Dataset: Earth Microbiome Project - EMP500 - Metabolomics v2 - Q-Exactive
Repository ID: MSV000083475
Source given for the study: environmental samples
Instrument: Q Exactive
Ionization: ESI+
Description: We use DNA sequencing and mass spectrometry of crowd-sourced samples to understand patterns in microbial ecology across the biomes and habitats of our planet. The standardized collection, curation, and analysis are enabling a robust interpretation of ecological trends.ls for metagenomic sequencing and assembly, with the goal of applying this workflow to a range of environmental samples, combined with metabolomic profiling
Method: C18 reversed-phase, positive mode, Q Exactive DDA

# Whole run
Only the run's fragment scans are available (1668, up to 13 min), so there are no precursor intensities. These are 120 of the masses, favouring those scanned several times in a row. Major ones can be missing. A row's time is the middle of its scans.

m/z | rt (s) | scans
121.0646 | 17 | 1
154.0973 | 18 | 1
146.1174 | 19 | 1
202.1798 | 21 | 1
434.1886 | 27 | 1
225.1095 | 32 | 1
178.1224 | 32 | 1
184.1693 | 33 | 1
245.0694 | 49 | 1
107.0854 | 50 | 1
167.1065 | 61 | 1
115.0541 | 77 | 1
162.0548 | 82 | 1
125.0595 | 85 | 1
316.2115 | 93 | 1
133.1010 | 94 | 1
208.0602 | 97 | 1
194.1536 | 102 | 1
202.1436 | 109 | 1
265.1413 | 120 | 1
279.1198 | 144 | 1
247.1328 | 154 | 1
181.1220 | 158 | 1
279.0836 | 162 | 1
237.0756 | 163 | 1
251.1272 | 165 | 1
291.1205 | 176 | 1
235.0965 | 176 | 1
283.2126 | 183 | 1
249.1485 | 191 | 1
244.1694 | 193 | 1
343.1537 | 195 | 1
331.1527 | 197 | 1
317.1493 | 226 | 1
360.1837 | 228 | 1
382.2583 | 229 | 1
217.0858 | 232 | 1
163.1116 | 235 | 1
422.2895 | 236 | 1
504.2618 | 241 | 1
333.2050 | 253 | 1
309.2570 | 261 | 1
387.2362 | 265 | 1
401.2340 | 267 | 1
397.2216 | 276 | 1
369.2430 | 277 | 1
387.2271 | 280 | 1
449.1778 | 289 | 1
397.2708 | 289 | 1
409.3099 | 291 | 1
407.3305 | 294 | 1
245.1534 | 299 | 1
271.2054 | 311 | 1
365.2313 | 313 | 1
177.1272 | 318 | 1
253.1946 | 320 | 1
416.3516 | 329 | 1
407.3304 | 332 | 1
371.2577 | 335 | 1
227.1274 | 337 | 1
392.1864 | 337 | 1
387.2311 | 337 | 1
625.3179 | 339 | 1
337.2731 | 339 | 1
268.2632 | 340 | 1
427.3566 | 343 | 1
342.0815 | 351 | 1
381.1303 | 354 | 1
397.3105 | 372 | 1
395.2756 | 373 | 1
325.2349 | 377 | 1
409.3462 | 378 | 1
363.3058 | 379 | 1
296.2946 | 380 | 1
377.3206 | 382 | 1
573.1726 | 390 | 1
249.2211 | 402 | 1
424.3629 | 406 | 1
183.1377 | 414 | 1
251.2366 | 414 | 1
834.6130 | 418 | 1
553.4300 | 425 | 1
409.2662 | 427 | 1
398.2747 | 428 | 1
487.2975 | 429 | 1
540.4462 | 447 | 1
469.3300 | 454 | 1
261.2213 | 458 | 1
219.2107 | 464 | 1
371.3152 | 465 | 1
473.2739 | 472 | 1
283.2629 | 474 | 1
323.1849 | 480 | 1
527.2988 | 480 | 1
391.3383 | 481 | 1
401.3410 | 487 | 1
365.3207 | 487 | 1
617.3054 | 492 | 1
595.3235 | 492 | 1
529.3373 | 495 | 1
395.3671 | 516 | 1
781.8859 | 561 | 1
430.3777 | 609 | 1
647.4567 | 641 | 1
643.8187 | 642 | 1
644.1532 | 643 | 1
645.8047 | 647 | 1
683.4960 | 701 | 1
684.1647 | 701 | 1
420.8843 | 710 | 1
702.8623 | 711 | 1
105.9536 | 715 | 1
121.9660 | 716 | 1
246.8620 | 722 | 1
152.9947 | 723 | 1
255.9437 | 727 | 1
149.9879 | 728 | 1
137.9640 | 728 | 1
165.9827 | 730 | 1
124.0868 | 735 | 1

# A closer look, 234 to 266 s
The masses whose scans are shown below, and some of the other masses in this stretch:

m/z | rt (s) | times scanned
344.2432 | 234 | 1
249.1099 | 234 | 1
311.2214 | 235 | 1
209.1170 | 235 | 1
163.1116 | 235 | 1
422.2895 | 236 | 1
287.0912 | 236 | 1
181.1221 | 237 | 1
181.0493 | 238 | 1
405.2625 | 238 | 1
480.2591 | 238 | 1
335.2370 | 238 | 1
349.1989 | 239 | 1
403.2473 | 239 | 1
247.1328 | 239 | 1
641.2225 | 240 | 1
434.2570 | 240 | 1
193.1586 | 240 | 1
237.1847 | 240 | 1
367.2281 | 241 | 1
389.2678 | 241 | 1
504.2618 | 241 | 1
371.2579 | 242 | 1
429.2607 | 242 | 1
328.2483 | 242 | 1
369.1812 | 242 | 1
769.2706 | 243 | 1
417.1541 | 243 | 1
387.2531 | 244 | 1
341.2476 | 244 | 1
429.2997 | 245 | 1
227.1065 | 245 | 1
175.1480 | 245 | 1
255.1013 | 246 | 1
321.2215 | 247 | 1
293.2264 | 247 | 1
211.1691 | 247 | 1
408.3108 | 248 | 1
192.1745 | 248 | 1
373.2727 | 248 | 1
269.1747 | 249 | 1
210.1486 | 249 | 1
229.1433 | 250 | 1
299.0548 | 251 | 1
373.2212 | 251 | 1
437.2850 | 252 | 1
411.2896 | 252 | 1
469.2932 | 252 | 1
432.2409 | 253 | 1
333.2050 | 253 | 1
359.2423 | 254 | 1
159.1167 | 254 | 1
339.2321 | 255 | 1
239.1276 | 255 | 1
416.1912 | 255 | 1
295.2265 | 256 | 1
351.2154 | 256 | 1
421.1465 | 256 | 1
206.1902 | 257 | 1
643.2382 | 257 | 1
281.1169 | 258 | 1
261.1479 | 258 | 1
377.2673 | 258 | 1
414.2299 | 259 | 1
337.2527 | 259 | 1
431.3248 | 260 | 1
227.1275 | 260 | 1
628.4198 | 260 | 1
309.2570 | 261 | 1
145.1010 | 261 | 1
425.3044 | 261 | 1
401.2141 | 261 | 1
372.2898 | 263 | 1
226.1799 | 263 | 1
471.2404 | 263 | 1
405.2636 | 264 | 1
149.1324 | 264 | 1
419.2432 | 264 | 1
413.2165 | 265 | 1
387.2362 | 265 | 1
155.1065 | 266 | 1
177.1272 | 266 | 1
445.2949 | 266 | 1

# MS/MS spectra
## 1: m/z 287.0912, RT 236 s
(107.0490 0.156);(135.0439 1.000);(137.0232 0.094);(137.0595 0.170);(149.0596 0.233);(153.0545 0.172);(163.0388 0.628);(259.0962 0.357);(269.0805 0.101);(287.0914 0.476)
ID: Likely formula C16H14O5 ([M+H]+, ion C16H15O5+). (p = 0.94). Class: Isoflavonoids.
Peak assignments: m/z 287.0914 precursor | m/z 269.0805 C16H13O4+ loss of H2O | m/z 259.0962 C15H15O4+ loss of CO | m/z 163.0388 C9H7O3+ | m/z 153.0545 C8H9O3+ | m/z 149.0596 C9H9O2+ | m/z 137.0595 C8H9O2+ | m/z 137.0232 C7H5O3+ | m/z 135.0439 C8H7O2+ | m/z 107.0490 C7H7O+

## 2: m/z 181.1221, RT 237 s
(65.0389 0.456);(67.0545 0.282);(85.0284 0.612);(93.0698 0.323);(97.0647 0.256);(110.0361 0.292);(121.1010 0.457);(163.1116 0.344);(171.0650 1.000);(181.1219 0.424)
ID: Likely formula C11H16O2 ([M+H]+, ion C11H17O2+). (p = 0.79).
Peak assignments: m/z 181.1219 precursor | m/z 163.1116 C11H15O+ loss of H2O | m/z 110.0361 C6H6O2+• | m/z 97.0647 C6H9O+ loss of C5H8O | m/z 93.0698 C7H9+ loss of C4H8O2 | m/z 85.0284 C4H5O2+ loss of C7H12 | m/z 67.0545 C5H7+ | m/z 65.0389 C5H5+

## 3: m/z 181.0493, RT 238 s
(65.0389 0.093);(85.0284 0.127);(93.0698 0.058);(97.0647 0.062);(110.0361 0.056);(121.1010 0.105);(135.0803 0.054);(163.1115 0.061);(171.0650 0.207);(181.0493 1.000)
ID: Tentatively Syringic acid, COc1cc(C(=O)O)cc(OC)c1O (C9H10O5, [M+H-H2O]+). (p = 0.56).
Possible structures for C9H10O5 [M+H-H2O]+ (probability): Syringic acid, COc1cc(C(=O)O)cc(OC)c1O (56%) | 3-Hydroxy-4,5-dimethoxybenzoic acid, COc1cc(C(=O)O)cc(O)c1OC (5%) | other (39%)
Peak assignments: m/z 181.0493 precursor | m/z 110.0361 C6H6O2+• | m/z 97.0647 C6H9O+ loss of C3O3 | m/z 93.0698 C7H9+ loss of C2O4 | m/z 85.0284 C4H5O2+ loss of C5H4O2 | m/z 65.0389 C5H5+

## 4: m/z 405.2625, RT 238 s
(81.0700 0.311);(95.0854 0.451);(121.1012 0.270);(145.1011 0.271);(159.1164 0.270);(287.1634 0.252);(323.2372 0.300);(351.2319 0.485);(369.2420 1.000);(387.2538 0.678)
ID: Tentative: 3a-7,12-diketo-cholanic-acid (C24H36O5, [M+H]+), CC(CCC(=O)O)C1CCC2C3C(=O)CC4CC(O)CCC4(C)C3CC(=O)C12C, or a close isomer.
Peak assignments: m/z 387.2538 C24H35O4+ loss of H2O | m/z 369.2420 C24H33O3+ loss of 2 H2O | m/z 351.2319 C24H31O2+ loss of 3 H2O | m/z 323.2372 C23H31O+ | m/z 159.1164 C12H15+ | m/z 145.1011 C11H13+ | m/z 95.0854 C7H11+

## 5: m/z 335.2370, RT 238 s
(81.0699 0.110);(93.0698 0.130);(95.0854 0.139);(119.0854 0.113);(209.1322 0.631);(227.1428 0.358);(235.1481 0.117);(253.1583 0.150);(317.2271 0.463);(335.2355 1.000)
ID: Ion formula probably C24H31O+. May be an in-source fragment. (p = 0.85).
Peak assignments: m/z 335.2355 precursor | m/z 253.1583 C18H21O+ loss of C6H10 | m/z 235.1481 C18H19+ | m/z 227.1428 C16H19O+ | m/z 209.1322 C16H17+ | m/z 119.0854 C9H11+ | m/z 95.0854 C7H11+ | m/z 93.0698 C7H9+ | m/z 81.0699 C6H9+

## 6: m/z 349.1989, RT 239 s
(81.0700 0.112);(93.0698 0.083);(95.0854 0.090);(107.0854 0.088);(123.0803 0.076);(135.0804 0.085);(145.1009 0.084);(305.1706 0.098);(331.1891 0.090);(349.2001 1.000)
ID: Ion formula probably C18H30NaO5+. A better scan would help confirm this. (p = 0.70).
Peak assignments: m/z 349.2001 precursor | m/z 145.1009 C11H13+ | m/z 135.0804 C9H11O+ | m/z 123.0803 C8H11O+ | m/z 107.0854 C8H11+ | m/z 95.0854 C7H11+ | m/z 93.0698 C7H9+ | m/z 81.0700 C6H9+

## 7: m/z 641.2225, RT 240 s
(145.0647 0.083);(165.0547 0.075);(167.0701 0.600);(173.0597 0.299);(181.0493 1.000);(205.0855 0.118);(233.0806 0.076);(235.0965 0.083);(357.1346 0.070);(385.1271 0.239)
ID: Likely formula C33H36O13 ([M+H]+, ion C33H37O13+). (p = 0.76).
Peak assignments: m/z 385.1271 C21H21O7+ | m/z 235.0965 C13H15O4+ | m/z 233.0806 C13H13O4+ | m/z 205.0855 C12H13O3+ | m/z 181.0493 C9H9O4+ | m/z 173.0597 C11H9O2+ | m/z 167.0701 C9H11O3+ | m/z 165.0547 C9H9O3+ | m/z 145.0647 C10H9O+

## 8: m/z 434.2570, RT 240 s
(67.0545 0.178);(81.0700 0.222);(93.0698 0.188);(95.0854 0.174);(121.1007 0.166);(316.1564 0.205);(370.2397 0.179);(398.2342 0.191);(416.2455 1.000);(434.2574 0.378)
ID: Likely formula C21H39NO6S ([M+H]+, ion C21H40NO6S+). (p = 0.87).
Peak assignments: m/z 434.2574 precursor | m/z 416.2455 C21H38NO5S+ loss of H2O | m/z 370.2397 C20H36NO3S+ loss of CH2O2 + H2O | m/z 95.0854 C7H11+ | m/z 93.0698 C7H9+ | m/z 81.0700 C6H9+ | m/z 67.0545 C5H7+

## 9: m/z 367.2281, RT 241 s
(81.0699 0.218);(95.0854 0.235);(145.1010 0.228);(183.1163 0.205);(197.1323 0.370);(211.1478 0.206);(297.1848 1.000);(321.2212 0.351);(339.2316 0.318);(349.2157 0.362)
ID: Low-mass fragments fit 145.1010 C11H13+, 95.0854 C7H11+, 81.0699 C6H9+. No formula scored well. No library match.

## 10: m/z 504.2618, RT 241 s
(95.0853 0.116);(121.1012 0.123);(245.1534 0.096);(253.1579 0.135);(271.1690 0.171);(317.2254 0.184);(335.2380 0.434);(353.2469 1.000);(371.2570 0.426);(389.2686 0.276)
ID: Likely formula C24H38O8S ([M+NH4]+, ion C24H42NO8S+).

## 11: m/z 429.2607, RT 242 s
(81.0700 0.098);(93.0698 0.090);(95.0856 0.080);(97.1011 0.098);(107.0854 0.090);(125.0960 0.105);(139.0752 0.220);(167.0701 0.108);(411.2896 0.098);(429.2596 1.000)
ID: Ion formula probably C24H38NaO5+. (p = 0.87).
Peak assignments: m/z 429.2596 precursor | m/z 167.0701 C9H11O3+ | m/z 139.0752 C8H11O2+ | m/z 125.0960 C8H13O+ | m/z 107.0854 C8H11+ | m/z 97.1011 C7H13+ | m/z 95.0856 C7H11+ | m/z 93.0698 C7H9+ | m/z 81.0700 C6H9+

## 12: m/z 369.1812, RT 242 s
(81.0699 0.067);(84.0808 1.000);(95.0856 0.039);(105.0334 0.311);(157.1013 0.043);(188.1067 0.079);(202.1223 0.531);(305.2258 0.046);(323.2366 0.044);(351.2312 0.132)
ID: Likely formula C21H24N2O4 ([M+H]+, ion C21H25N2O4+). (p = 0.95).
Possible structures for C21H24N2O4 [M+H]+ (probability): O=C(Cc1ccccc1)NCCCCC(NC(=O)c1ccccc1)C(=O)O (in silico) (13%) | phenacyl 2-amino-6-benzamidohexanoate, NC(CCCCNC(=O)c1ccccc1)C(=O)OCC(=O)c1ccccc1 (6%) | other (81%)
Peak assignments: m/z 202.1223 C13H16NO+ | m/z 188.1067 C12H14NO+ | m/z 157.1013 C12H13+ | m/z 105.0334 C7H5O+ | m/z 84.0808 C5H10N+ | m/z 81.0699 C6H9+

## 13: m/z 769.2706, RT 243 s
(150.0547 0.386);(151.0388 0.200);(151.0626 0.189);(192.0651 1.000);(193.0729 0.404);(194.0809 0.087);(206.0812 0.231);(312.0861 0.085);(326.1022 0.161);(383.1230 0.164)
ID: No formula scored well. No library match.

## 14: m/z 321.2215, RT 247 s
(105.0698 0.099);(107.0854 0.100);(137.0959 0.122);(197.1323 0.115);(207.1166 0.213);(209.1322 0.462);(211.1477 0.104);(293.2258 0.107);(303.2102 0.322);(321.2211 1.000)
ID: Ion formula probably C23H29O+. (p = 0.70).
Peak assignments: m/z 321.2211 precursor | m/z 303.2102 C23H27+ loss of H2O | m/z 293.2258 C22H29+ loss of CO | m/z 211.1477 C16H19+ | m/z 209.1322 C16H17+ | m/z 207.1166 C16H15+ | m/z 197.1323 C15H17+ | m/z 137.0959 C9H13O+ | m/z 107.0854 C8H11+ | m/z 105.0698 C8H9+

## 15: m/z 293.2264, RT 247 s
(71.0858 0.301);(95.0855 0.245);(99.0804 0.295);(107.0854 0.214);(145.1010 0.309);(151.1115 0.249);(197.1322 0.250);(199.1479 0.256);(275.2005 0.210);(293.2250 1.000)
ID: Ion formula probably C22H29+. May be an in-source fragment. (p = 0.70).
Peak assignments: m/z 293.2250 precursor | m/z 199.1479 C15H19+ loss of C7H10 | m/z 197.1322 C15H17+ loss of C7H12 | m/z 145.1010 C11H13+ | m/z 107.0854 C8H11+ | m/z 95.0855 C7H11+ | m/z 71.0858 C5H11+

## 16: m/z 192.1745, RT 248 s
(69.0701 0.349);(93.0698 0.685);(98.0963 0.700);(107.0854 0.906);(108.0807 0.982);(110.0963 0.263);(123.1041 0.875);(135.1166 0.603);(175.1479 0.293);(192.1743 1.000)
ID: Ion formula C13H22N+; adduct and structure open. (p = 0.99).
Peak assignments: m/z 192.1743 precursor | m/z 175.1479 C13H19+ loss of NH3 | m/z 135.1166 C10H15+ loss of C3H7N | m/z 110.0963 C7H12N+ loss of C6H10 | m/z 108.0807 C7H10N+ loss of C6H12 | m/z 107.0854 C8H11+ loss of C5H11N | m/z 98.0963 C6H12N+ loss of C7H10 | m/z 93.0698 C7H9+ loss of C6H13N | m/z 69.0701 C5H9+

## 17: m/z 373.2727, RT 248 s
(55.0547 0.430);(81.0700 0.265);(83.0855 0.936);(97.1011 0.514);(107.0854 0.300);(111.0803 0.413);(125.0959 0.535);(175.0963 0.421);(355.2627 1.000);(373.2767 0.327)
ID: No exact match. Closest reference: 8-hydroxy-8-(3-octyloxiran-2-yl)octanoic acid, CCCCCCCCC1OC1C(O)CCCCCCC(=O)O ([M+H-H2O]+ 297.2424), shifted by +76.0313 (+C6H4). Ion formula C24H37O3+. The link is tentative.
Peak assignments: m/z 373.2767 precursor | m/z 355.2627 C24H35O2+ loss of H2O | m/z 125.0959 C8H13O+ | m/z 111.0803 C7H11O+ | m/z 107.0854 C8H11+ | m/z 97.1011 C7H13+ | m/z 83.0855 C6H11+ | m/z 81.0700 C6H9+ | m/z 55.0547 C4H7+

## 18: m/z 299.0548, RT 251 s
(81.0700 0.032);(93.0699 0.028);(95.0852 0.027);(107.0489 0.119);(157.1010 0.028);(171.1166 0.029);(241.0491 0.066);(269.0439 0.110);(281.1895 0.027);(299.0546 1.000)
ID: Ion formula probably C16H11O6+.

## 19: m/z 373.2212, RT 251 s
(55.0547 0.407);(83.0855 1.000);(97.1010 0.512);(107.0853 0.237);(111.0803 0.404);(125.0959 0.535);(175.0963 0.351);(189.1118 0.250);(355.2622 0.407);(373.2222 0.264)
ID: Ion formula probably C19H33O7+. A better scan would help confirm this. (p = 0.86).
Peak assignments: m/z 373.2222 precursor | m/z 189.1118 C9H17O4+ | m/z 175.0963 C8H15O4+ | m/z 125.0959 C8H13O+ | m/z 111.0803 C7H11O+ | m/z 107.0853 C8H11+ | m/z 97.1010 C7H13+ | m/z 83.0855 C6H11+ | m/z 55.0547 C4H7+

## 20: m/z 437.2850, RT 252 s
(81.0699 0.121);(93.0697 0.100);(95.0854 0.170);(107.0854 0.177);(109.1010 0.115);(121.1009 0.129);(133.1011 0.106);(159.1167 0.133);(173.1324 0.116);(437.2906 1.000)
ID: Low-mass fragments fit 173.1324 C13H17+, 159.1167 C12H15+, 109.1010 C8H13+, 107.0854 C8H11+, 95.0854 C7H11+, 93.0697 C7H9+, 81.0699 C6H9+. No formula scored well. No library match.

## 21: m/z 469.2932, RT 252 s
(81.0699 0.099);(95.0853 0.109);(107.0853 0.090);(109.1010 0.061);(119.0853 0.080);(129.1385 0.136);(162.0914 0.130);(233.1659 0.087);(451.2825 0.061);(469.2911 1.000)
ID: Mass differences fit H2O to 451.2825. Low-mass fragments fit 129.1385 C7H17N2+, 119.0853 C9H11+, 109.1010 C8H13+, 107.0853 C8H11+, 95.0853 C7H11+, 81.0699 C6H9+. Tentative formulas, best first: C23H42N4O4P+, score 0.21. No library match.

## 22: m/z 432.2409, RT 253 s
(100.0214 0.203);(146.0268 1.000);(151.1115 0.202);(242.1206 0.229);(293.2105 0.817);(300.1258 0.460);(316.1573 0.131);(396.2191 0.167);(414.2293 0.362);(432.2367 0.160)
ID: Likely formula C21H37NO6S ([M+H]+, ion C21H38NO6S+). (p = 0.91).
Peak assignments: m/z 432.2367 precursor | m/z 414.2293 C21H36NO5S+ loss of H2O | m/z 396.2191 C21H34NO4S+ loss of 2 H2O | m/z 316.1573 C15H26NO4S+ | m/z 300.1258 C14H22NO4S+ | m/z 293.2105 C18H29O3+ | m/z 242.1206 C12H20NO2S+ | m/z 151.1115 C10H15O+ | m/z 146.0268 C5H8NO2S+ | m/z 100.0214 C4H6NS+

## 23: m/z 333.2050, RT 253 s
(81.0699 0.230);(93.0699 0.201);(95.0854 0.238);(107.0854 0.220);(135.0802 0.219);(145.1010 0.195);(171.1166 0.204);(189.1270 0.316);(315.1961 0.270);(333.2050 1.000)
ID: Level 3: related to the [M+H-2H2O]+ ion of a known compound, CC1CCC2(CO)C(C(=O)O)=CCCC2C1(C)CCC(CO)CCO, with +O -H2 (+13.9793 Da). That gives C20H29O4+. The scaffold is a hypothesis.
Peak assignments: m/z 333.2050 precursor | m/z 315.1961 C20H27O3+ loss of H2O | m/z 189.1270 C13H17O+ | m/z 171.1166 C13H15+ | m/z 145.1010 C11H13+ | m/z 135.0802 C9H11O+ | m/z 107.0854 C8H11+ | m/z 95.0854 C7H11+ | m/z 93.0699 C7H9+ | m/z 81.0699 C6H9+

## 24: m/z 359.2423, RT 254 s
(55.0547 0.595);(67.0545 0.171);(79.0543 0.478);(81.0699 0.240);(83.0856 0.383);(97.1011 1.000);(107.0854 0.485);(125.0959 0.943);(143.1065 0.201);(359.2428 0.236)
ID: Ion formula C19H35O6+; adduct and structure open. Another ion of the same compound would help confirm this. (p = 0.95).
Peak assignments: m/z 359.2428 precursor | m/z 143.1065 C8H15O2+ | m/z 125.0959 C8H13O+ | m/z 107.0854 C8H11+ | m/z 97.1011 C7H13+ | m/z 83.0856 C6H11+ | m/z 81.0699 C6H9+ | m/z 79.0543 C6H7+ | m/z 67.0545 C5H7+ | m/z 55.0547 C4H7+

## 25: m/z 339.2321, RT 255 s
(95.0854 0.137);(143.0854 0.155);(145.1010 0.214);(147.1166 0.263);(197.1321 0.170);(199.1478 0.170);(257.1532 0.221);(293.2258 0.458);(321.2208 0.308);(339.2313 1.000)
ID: Ion formula C23H31O2+; adduct and structure open. (p = 1.00).
Peak assignments: m/z 339.2313 precursor | m/z 321.2208 C23H29O+ loss of H2O | m/z 293.2258 C22H29+ loss of CH2O2 | m/z 257.1532 C17H21O2+ loss of C6H10 | m/z 199.1478 C15H19+ | m/z 197.1321 C15H17+ | m/z 147.1166 C11H15+ | m/z 145.1010 C11H13+ | m/z 143.0854 C11H11+ | m/z 95.0854 C7H11+

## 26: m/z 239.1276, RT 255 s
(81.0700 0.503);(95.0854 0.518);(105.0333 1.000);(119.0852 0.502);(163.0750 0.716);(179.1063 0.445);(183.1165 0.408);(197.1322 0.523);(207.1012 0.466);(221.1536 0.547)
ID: Likely formula C13H18O4 ([M+H]+, ion C13H19O4+). (p = 0.82).
Peak assignments: m/z 207.1012 C12H15O3+ loss of CH4O | m/z 179.1063 C11H15O2+ loss of C2H4O2 | m/z 163.0750 C10H11O2+ loss of C3H8O2 | m/z 119.0852 C9H11+ | m/z 105.0333 C7H5O+ | m/z 95.0854 C7H11+ | m/z 81.0700 C6H9+

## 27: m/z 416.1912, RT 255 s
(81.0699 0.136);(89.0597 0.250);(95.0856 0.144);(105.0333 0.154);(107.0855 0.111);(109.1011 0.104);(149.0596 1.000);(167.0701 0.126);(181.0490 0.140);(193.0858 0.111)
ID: Likely formula C19H26O9 ([M+NH4]+, ion C19H30NO9+). (p = 0.89).
Possible structures for C19H26O9 [M+NH4]+ (probability): O=C(CCC(=O)OCCOCCOC(=O)c1ccccc1)OCCOCCO (in silico) (11%) | other (89%)
Peak assignments: m/z 193.0858 C11H13O3+ | m/z 181.0490 C9H9O4+ | m/z 167.0701 C9H11O3+ | m/z 149.0596 C9H9O2+ | m/z 109.1011 C8H13+ | m/z 107.0855 C8H11+ | m/z 105.0333 C7H5O+ | m/z 95.0856 C7H11+ | m/z 89.0597 C4H9O2+ | m/z 81.0699 C6H9+

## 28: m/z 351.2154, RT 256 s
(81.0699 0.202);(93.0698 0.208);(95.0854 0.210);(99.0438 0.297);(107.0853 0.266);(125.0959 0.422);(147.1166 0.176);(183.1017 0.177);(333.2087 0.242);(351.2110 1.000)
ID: Tentative formulas, best first: C20H31O5+, score 0.82. If C20H31O5+: assigned ions: 183.1017 C10H15O3+, 147.1166 C11H15+, 125.0959 C8H13O+, 107.0853 C8H11+, 99.0438 C5H7O2+, 95.0854 C7H11+, 93.0698 C7H9+, 81.0699 C6H9+. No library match.

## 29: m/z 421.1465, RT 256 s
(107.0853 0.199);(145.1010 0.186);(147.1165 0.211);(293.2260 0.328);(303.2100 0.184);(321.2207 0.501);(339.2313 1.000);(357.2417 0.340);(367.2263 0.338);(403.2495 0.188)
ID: Elutes with scan 27, and the two masses fit one molecule, C19H26O9, as [M+NH4]+ there and [M+Na]+ here. That would make the ion C19H26NaO9+.

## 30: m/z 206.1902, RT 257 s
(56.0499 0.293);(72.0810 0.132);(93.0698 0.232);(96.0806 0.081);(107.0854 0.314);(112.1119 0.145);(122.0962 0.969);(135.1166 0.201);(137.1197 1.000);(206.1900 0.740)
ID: Likely formula C14H23N ([M+H]+, ion C14H24N+). (p = 0.89).
Peak assignments: m/z 206.1900 precursor | m/z 135.1166 C10H15+ loss of C4H9N | m/z 122.0962 C8H12N+ loss of C6H12 | m/z 112.1119 C7H14N+ loss of C7H10 | m/z 107.0854 C8H11+ loss of C6H13N | m/z 96.0806 C6H10N+ | m/z 93.0698 C7H9+ | m/z 72.0810 C4H10N+ | m/z 56.0499 C3H6N+

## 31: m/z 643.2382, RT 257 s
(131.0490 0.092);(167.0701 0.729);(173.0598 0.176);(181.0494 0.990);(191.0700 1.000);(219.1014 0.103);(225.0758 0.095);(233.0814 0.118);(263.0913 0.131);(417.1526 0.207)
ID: Likely formula C33H38O13 ([M+H]+, ion C33H39O13+). (p = 0.87).
Peak assignments: m/z 263.0913 C14H15O5+ | m/z 233.0814 C13H13O4+ | m/z 225.0758 C11H13O5+ | m/z 219.1014 C13H15O3+ | m/z 191.0700 C11H11O3+ | m/z 181.0494 C9H9O4+ | m/z 173.0598 C11H9O2+ | m/z 167.0701 C9H11O3+ | m/z 131.0490 C9H7O+

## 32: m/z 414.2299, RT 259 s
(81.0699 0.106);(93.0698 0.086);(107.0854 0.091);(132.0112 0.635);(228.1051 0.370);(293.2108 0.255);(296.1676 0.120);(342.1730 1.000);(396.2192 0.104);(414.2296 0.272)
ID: Ion formula C21H36NO5S+; adduct and structure open. (p = 0.93).
Peak assignments: m/z 414.2296 precursor | m/z 396.2192 C21H34NO4S+ loss of H2O | m/z 342.1730 C17H28NO4S+ loss of C4H8O | m/z 296.1676 C16H26NO2S+ | m/z 293.2108 C18H29O3+ | m/z 228.1051 C11H18NO2S+ | m/z 132.0112 C4H6NO2S+ | m/z 107.0854 C8H11+ | m/z 93.0698 C7H9+ | m/z 81.0699 C6H9+

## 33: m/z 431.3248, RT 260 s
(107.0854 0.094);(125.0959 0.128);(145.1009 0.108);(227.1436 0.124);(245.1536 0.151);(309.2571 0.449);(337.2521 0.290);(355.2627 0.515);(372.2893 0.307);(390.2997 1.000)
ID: Low-mass fragments fit 145.1009 C11H13+, 125.0959 C8H13O+, 107.0854 C8H11+. No formula scored well. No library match.

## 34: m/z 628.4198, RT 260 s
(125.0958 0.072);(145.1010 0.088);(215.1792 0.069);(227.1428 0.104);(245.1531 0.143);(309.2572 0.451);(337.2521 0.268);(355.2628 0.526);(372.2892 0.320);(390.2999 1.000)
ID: Ion formula probably C37H58NO7+. (p = 0.57).
Peak assignments: m/z 390.2999 C24H40NO3+ | m/z 372.2892 C24H38NO2+ | m/z 355.2628 C24H35O2+ | m/z 337.2521 C24H33O+ | m/z 309.2572 C23H33+ | m/z 245.1531 C16H21O2+ | m/z 227.1428 C16H19O+ | m/z 215.1792 C16H23+ | m/z 145.1010 C11H13+ | m/z 125.0958 C8H13O+

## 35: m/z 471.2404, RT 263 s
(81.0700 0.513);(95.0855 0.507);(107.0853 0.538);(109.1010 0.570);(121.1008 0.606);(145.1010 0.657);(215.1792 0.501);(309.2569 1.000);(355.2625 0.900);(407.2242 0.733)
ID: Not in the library, but it fragments like 12-Ketolithocholic acid (CC(CCC(=O)O)C1CCC2C3CCC4CC(O)CCC4(C)C3CC(=O)C12C) offset by +79.9568 = +O3S. Likely C24H38O7S, observed as [M+H]+. Treat the relationship as a lead only.
Peak assignments: m/z 407.2242 C23H35O4S+ loss of CH2O2 + H2O | m/z 309.2569 C23H33+ | m/z 215.1792 C16H23+ | m/z 145.1010 C11H13+ | m/z 109.1010 C8H13+ | m/z 107.0853 C8H11+ | m/z 95.0855 C7H11+ | m/z 81.0700 C6H9+

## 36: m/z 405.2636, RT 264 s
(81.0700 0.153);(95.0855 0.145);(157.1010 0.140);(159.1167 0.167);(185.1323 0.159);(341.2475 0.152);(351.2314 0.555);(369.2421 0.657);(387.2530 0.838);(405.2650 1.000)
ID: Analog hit: Dehydrocholic acid | CC(CCC(=O)O)C1CCC2C3C(=O)CC4CC(=O)CCC4(C)C3CC(=O)C12C | [M+H]+ | delta +2.0157 | +H2. Formula C24H36O5, [M+H]+. Treat the relationship as a lead only.
Peak assignments: m/z 405.2650 precursor | m/z 387.2530 C24H35O4+ loss of H2O | m/z 369.2421 C24H33O3+ loss of 2 H2O | m/z 351.2314 C24H31O2+ loss of 3 H2O | m/z 341.2475 C23H33O2+ loss of CH2O2 + H2O | m/z 185.1323 C14H17+ | m/z 159.1167 C12H15+ | m/z 157.1010 C12H13+ | m/z 95.0855 C7H11+ | m/z 81.0700 C6H9+

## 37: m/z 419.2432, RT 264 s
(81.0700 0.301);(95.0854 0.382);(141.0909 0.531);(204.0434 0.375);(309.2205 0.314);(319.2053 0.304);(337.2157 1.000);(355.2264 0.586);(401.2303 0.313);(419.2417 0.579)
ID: Ion formula probably C24H35O6+. (p = 0.81). Class: Steroids and steroid derivatives.
Possible structures for C24H34O6 [M+H]+ (probability): Gitaloxigenin, CC12CCC(O)CC1CCC1C2CCC2(C)C(C3=CC(=O)OC3)C(OC=O)CC12O (39%) | CC12CCC3C(CCC4CC(O)CCC43CC(=O)O)C1(O)CCC2C1=CC(=O)OC1 (12%) | other (49%)
Peak assignments: m/z 419.2417 precursor | m/z 355.2264 C23H31O3+ loss of CH2O2 + H2O | m/z 337.2157 C23H29O2+ | m/z 319.2053 C23H27O+ | m/z 309.2205 C22H29O+ | m/z 141.0909 C8H13O2+ | m/z 95.0854 C7H11+ | m/z 81.0700 C6H9+

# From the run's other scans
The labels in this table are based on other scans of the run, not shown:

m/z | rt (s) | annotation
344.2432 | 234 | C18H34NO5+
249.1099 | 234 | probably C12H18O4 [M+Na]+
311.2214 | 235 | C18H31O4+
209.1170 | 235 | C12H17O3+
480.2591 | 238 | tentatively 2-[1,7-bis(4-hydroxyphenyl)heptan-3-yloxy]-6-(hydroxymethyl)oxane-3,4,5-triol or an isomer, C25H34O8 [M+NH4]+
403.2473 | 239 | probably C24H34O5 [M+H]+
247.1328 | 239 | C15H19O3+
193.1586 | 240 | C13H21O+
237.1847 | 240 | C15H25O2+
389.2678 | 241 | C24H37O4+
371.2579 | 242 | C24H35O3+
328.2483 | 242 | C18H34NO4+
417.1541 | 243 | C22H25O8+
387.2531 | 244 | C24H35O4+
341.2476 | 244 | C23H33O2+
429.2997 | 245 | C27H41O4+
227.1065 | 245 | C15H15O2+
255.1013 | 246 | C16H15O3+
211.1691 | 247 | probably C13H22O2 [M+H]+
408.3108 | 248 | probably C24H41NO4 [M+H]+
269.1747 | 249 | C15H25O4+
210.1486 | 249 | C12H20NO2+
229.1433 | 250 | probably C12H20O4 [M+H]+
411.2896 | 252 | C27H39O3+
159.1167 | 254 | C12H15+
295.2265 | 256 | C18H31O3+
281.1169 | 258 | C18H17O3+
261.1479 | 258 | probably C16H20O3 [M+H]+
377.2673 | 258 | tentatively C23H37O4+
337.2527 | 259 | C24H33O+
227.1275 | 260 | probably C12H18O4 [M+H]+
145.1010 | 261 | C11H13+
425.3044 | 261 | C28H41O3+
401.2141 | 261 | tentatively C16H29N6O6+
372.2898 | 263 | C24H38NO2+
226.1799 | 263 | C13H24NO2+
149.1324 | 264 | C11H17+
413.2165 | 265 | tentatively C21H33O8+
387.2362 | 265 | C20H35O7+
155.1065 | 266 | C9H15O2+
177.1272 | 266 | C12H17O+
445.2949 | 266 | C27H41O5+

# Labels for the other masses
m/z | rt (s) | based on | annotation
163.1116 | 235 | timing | probably [M+H-H2O]+ of the molecule that gives 181.1221 (C11H16O2)
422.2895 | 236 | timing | probably [M+NH4]+ of the molecule that gives 405.2625 (tentatively 3a-7,12-diketo-cholanic-acid or an isomer)
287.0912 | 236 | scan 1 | probably C16H14O5 [M+H]+
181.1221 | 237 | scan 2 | probably C11H16O2 [M+H]+
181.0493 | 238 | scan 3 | tentatively Syringic acid, C9H10O5 [M+H-H2O]+
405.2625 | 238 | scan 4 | tentatively 3a-7,12-diketo-cholanic-acid or an isomer, C24H36O5 [M+H]+
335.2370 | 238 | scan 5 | tentatively C24H31O+
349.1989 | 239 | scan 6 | tentatively C18H30NaO5+
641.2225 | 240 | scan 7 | probably C33H36O13 [M+H]+
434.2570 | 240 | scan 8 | probably C21H39NO6S [M+H]+
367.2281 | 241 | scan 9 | no label
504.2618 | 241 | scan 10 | probably C24H38O8S [M+NH4]+
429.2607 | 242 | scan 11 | tentatively C24H38NaO5+
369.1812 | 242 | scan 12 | probably C21H24N2O4 [M+H]+
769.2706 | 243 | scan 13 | no label
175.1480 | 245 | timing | probably [M+H-2H2O]+ of the molecule that gives 211.1691 (C13H22O2)
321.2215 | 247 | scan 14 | tentatively C23H29O+
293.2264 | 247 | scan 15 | tentatively C22H29+
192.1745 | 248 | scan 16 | C13H22N+
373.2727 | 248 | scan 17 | C24H37O3+
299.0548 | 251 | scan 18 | tentatively C16H11O6+
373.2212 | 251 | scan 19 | tentatively C19H33O7+
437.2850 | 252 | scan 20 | no label
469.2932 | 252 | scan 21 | no label
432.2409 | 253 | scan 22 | probably C21H37NO6S [M+H]+
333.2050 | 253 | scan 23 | C20H29O4+
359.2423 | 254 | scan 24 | probably C19H35O6+
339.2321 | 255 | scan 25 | C23H31O2+
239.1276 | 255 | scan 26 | probably C13H18O4 [M+H]+
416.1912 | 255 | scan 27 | probably C19H26O9 [M+NH4]+
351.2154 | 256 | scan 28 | no label
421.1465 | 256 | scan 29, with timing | probably [M+Na]+ of the molecule that gives 416.1912 (C19H26O9)
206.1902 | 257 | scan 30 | probably C14H23N [M+H]+
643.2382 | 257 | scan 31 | probably C33H38O13 [M+H]+
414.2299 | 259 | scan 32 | C21H36NO5S+
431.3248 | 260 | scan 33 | no label
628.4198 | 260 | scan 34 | tentatively C37H58NO7+
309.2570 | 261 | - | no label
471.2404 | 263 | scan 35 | probably C24H38O7S [M+H]+
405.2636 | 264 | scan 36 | probably C24H36O5 [M+H]+
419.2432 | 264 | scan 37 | tentatively C24H35O6+

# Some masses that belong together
- At 237 s, 2 masses probably come from one molecule, C11H16O2: 181.1221 [M+H]+ and 163.1116 [M+H-H2O]+.
- At 238 s, 2 masses probably come from one molecule, tentatively 3a-7,12-diketo-cholanic-acid or an isomer (C24H36O5): 405.2625 [M+H]+ and 422.2895 [M+NH4]+.
- At 247 s, 2 masses probably come from one molecule, C13H22O2: 211.1691 [M+H]+ and 175.1480 [M+H-2H2O]+.
- At 255 s, 2 masses probably come from one molecule, C19H26O9: 416.1912 [M+NH4]+ and 421.1465 [M+Na]+.